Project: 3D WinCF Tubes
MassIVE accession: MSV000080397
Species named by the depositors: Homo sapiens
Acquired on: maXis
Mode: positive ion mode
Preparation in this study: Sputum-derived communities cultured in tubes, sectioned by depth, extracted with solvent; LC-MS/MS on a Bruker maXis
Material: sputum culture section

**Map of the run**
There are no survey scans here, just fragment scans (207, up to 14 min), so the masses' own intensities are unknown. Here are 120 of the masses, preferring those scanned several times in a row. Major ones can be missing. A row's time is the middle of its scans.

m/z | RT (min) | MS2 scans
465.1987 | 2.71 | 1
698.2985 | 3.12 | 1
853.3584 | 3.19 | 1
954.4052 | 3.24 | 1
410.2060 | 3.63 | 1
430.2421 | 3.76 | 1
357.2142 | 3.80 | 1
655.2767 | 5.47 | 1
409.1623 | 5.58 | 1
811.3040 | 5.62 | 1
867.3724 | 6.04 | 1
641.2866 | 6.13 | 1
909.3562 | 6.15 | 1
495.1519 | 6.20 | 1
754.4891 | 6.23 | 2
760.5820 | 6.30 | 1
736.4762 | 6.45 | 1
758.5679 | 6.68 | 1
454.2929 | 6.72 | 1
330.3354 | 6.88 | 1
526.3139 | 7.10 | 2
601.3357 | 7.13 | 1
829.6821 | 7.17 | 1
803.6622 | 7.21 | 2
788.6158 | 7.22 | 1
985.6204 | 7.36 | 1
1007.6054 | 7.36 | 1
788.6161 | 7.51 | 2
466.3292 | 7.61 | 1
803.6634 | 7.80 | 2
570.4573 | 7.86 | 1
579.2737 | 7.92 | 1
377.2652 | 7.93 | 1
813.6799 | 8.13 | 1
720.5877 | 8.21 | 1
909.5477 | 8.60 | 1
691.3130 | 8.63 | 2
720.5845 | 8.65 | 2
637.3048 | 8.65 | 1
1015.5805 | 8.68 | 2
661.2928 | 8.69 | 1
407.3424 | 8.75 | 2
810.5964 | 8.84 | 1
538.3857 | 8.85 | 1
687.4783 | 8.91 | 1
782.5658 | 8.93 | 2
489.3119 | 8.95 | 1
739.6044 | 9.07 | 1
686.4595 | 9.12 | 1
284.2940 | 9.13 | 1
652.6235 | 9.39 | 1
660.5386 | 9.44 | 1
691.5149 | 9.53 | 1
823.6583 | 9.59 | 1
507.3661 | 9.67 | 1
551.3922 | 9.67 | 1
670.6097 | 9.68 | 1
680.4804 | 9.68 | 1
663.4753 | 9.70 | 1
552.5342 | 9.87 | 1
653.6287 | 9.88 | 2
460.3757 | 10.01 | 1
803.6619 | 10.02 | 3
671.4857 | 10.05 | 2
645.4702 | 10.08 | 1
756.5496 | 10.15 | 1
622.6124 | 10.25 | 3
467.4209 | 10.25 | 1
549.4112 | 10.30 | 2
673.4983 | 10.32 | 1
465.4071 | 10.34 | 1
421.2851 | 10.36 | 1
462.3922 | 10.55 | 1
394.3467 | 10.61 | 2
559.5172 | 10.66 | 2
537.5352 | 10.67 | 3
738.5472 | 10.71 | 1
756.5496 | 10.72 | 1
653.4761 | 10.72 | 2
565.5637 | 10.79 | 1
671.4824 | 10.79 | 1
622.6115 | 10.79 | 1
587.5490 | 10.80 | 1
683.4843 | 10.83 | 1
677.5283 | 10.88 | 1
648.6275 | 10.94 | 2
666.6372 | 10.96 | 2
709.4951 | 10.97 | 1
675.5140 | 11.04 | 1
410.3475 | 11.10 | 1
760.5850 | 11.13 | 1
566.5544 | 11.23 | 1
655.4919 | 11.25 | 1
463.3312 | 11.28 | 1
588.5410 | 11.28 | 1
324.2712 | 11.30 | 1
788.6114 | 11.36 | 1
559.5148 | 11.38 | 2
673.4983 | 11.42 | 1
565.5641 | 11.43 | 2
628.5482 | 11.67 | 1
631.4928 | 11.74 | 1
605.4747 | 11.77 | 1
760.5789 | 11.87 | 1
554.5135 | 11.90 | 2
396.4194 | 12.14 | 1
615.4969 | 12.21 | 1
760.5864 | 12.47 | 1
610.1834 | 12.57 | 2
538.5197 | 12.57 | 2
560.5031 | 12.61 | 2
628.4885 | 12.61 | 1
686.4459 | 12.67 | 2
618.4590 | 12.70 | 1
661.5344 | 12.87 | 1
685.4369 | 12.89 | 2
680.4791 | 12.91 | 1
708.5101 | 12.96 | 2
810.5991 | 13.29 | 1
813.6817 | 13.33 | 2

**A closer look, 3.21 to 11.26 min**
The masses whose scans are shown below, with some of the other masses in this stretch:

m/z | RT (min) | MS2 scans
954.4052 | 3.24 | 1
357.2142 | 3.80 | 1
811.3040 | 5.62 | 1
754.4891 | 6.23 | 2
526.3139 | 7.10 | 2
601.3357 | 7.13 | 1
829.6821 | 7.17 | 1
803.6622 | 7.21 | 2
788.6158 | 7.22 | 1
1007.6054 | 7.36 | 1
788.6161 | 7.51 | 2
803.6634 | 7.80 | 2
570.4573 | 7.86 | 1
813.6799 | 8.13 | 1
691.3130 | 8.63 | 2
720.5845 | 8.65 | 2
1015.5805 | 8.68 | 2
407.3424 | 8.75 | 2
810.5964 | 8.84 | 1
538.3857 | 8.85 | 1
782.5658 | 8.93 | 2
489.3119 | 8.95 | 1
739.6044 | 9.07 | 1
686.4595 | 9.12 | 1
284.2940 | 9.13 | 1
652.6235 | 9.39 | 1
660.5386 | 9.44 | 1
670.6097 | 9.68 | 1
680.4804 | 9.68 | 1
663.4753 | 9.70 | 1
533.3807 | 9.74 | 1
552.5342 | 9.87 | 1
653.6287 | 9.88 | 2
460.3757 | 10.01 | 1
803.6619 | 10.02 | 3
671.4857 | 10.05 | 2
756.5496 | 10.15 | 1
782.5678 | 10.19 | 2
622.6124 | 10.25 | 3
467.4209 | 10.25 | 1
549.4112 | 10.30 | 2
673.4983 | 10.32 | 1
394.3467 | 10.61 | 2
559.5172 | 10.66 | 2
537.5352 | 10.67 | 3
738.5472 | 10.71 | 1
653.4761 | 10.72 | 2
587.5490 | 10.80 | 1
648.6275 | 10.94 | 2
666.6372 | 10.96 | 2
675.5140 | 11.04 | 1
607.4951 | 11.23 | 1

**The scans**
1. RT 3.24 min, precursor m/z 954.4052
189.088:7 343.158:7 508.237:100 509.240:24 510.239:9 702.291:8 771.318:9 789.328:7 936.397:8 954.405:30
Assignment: Ion formula probably C40H60N9O18+. (p = 0.56).
Peak formulas, by exact mass: 936.397 C40H58N9O17+ (loss of H2O); 954.405 C40H60N9O18+ precursor

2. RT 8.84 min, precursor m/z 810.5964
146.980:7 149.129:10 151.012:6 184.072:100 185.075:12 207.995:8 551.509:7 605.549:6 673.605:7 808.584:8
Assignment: C46H85NO8P+; most likely C46H84NO8P as [M+H]+. No structure assigned. (p = 0.81). Likely class: Glycerophospholipids.
Peak formulas, by exact mass: 184.072 C5H15NO4P+; 605.549 C39H73O4+

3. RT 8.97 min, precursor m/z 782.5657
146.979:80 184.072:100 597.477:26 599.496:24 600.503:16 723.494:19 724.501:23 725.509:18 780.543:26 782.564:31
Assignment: Ion formula probably C42H82NNaO8P+. (p = 0.86). Likely class: Glycerophospholipids.
Peak formulas, by exact mass: 723.494 C39H73NaO8P+ (loss of C3H9N); 725.509 C39H75NaO8P+ (loss of C3H7N); 782.564 C42H82NNaO8P+ precursor

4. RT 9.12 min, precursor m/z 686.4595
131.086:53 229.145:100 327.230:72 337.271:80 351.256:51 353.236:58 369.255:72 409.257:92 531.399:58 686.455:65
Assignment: Ion formula probably C40H64NO8+. This scan alone may not settle the call. (p = 0.51).
Peak formulas, by exact mass: 131.086 C10H11+; 327.230 C22H31O2+; 337.271 C21H37O3+; 369.255 C28H33+; 409.257 C23H37O6+; 531.399 C33H55O5+ (loss of C7H9NO3); 686.455 C40H64NO8+ precursor

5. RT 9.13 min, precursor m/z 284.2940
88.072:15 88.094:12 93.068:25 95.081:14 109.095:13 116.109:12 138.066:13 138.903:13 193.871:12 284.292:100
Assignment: Ion formula probably C18H38NO+. Some main peaks are unassigned, so the spectrum may be mixed.

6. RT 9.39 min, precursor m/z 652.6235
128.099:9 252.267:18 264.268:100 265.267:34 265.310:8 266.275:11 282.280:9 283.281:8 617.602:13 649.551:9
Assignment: Likely the lipid Cer 41:1;O3 (C41H81NO4, [M+H]+). (p = 0.74).
Peak formulas, by exact mass: 252.267 C17H34N+; 264.268 C18H34N+; 282.280 C18H36NO+

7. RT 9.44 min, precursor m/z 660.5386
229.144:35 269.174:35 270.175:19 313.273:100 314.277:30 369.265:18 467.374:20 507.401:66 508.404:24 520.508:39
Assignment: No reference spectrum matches. Formula: undetermined.

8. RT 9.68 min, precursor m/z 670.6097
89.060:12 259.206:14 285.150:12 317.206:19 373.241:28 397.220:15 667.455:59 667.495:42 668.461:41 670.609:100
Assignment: Composition C42H81NNaO3+; not identified further. This ion alone may not settle the call.

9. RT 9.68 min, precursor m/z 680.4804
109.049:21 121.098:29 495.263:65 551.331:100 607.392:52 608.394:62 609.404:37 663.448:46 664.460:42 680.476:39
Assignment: Likely Tris(2,4-di-tert-butylphenyl)phosphate, CC(C)(C)c1ccc(OP(=O)(Oc2ccc(C(C)(C)C)cc2C(C)(C)C)Oc2ccc(C(C)(C)C)cc2C(C)(C)C)c(C(C)(C)C)c1 (C42H63O4P, [M+NH4]+). (p = 0.76). Likely class: Organic phosphoric acids and derivatives. This scan alone may not settle the call.
Structure candidates for C42H63O4P [M+NH4]+, most likely first: Tris(2,4-di-tert-butylphenyl)phosphate, CC(C)(C)c1ccc(OP(=O)(Oc2ccc(C(C)(C)C)cc2C(C)(C)C)Oc2ccc(C(C)(C)C)cc2C(C)(C)C)c(C(C)(C)C)c1 0.76; something else 0.24
Peak formulas, by exact mass: 495.263 C30H40O4P+ (loss of C12H27N); 551.331 C34H48O4P+ (loss of C8H19N); 607.392 C38H56O4P+ (loss of C4H11N); 609.404 C38H58O4P+ (loss of C4H9N); 663.448 C42H64O4P+ (loss of NH3); 680.476 C42H67NO4P+ precursor

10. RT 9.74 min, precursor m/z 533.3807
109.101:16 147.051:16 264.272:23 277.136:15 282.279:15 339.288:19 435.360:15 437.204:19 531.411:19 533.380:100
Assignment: Ion formula probably C30H54NaO6+. The call may need more than this one scan. Some main peaks are unassigned, so the spectrum may be mixed.

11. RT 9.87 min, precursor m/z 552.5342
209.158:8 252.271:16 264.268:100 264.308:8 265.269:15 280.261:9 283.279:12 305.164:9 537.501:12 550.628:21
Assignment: C35H70NO3+; most likely C35H69NO3 as [M+H]+. No structure assigned. (p = 0.74). Likely class: Sphingolipids.
Peak formulas, by exact mass: 264.268 C18H34N+; 280.261 C18H34NO+

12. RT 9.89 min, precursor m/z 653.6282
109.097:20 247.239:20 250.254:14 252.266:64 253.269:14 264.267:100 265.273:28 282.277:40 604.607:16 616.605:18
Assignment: A weak lead: Cer 41:1;O3, C41H81NO4, [M+H]+. The selected precursor is its M+1 isotope peak. (p = 0.55)

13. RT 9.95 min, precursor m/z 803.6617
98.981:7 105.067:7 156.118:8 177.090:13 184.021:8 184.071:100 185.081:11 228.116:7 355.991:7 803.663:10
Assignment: A weak lead: SM 40:0;O4, C45H93N2O8P, [M+H-H2O]+. (p = 0.60).
Peak formulas, by exact mass: 177.090 C11H13O2+; 184.071 C5H15NO4P+; 185.081 C9H13O4+; 803.663 C45H92N2O7P+ precursor

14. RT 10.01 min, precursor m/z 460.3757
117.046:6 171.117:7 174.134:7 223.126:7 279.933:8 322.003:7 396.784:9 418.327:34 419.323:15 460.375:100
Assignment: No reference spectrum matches. Formula: undetermined. Losses from the precursor: C3H6 to 418.327. Low-mass fragments fit 171.117 C13H15+.

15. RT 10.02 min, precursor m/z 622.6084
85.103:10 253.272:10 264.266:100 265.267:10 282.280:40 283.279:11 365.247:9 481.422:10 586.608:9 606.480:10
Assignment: Likely the lipid Cer 40:1;O2 (C40H79NO3, [M+H]+). (p = 0.74).
Peak formulas, by exact mass: 264.266 C18H34N+; 282.280 C18H36NO+

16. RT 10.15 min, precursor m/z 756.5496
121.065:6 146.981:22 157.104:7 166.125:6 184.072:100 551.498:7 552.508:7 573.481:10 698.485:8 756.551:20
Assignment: Likely the lipid PC 34:3 (C42H78NO8P, [M+H]+). (p = 0.74).
Peak formulas, by exact mass: 121.065 C8H9O+; 184.072 C5H15NO4P+; 551.498 C35H67O4+; 756.551 C42H79NO8P+ precursor

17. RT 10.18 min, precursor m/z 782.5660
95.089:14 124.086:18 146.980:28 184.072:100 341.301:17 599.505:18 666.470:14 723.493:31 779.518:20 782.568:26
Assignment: A weak lead: PC 36:4, C44H80NO8P, [M+H]+. (p = 0.62).
Peak formulas, by exact mass: 184.072 C5H15NO4P+; 723.493 C41H72O8P+ (loss of C3H9N); 782.568 C44H81NO8P+ precursor

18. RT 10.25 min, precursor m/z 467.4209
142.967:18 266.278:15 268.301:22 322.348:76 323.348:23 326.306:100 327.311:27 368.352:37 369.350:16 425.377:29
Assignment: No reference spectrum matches. Formula candidates: C28H55N2O3+ 0.29.

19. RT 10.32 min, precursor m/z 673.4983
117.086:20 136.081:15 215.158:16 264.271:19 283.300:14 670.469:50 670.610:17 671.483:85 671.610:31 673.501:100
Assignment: Ion formula probably C39H70NaO7+. This ion alone may not settle the call.

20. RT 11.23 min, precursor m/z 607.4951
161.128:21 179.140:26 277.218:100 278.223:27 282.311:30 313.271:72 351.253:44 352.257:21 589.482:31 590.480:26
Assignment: Ion formula probably C37H67O6+.

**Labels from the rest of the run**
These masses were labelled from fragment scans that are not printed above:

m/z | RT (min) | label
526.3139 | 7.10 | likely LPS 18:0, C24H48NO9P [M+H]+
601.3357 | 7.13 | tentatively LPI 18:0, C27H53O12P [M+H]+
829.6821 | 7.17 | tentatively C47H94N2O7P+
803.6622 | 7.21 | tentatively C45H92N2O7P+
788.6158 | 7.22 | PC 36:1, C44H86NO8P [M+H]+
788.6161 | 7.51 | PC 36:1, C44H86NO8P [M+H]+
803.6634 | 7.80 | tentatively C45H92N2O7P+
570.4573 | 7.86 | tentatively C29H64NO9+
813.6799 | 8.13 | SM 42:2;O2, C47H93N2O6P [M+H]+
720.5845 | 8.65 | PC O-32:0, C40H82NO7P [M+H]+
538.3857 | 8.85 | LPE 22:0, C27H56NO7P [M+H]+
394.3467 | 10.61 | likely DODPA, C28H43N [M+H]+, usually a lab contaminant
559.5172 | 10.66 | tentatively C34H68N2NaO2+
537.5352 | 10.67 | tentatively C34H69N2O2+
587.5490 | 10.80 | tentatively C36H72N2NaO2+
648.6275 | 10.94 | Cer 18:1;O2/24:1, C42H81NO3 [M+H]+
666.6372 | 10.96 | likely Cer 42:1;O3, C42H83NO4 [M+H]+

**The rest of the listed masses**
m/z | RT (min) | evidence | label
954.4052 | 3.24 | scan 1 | tentatively C40H60N9O18+
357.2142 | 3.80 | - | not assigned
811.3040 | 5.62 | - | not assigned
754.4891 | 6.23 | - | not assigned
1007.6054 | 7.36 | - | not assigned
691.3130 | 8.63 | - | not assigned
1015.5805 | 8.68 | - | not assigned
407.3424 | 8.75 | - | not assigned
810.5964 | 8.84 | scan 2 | probably C46H84NO8P [M+H]+
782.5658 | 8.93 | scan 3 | tentatively C42H82NNaO8P+
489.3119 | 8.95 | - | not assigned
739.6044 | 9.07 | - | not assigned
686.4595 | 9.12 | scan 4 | tentatively C40H64NO8+
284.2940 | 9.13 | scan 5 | tentatively C18H38NO+ (the spectrum may be mixed)
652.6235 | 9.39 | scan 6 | likely Cer 41:1;O3, C41H81NO4 [M+H]+
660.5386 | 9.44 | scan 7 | not assigned
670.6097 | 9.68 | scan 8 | probably C42H81NNaO3+
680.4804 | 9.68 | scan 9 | likely Tris(2,4-di-tert-butylphenyl)phosphate, C42H63O4P [M+NH4]+, usually a lab contaminant
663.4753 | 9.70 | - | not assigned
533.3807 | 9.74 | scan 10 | tentatively C30H54NaO6+ (the spectrum may be mixed)
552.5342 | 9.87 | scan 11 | probably C35H69NO3 [M+H]+
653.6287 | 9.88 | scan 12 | perhaps an isotope peak of C41H82NO4+
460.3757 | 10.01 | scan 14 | not assigned
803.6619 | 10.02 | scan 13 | tentatively SM 40:0;O4, C45H93N2O8P [M+H-H2O]+
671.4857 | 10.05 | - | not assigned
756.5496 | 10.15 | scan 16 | likely PC 34:3, C42H78NO8P [M+H]+
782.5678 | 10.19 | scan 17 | tentatively PC 36:4, C44H80NO8P [M+H]+
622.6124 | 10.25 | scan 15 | likely Cer 40:1;O2, C40H79NO3 [M+H]+
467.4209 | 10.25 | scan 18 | not assigned
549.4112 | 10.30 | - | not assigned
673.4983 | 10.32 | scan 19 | tentatively C39H70NaO7+
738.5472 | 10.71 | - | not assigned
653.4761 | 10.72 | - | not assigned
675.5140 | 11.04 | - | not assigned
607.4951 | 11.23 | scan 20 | tentatively C37H67O6+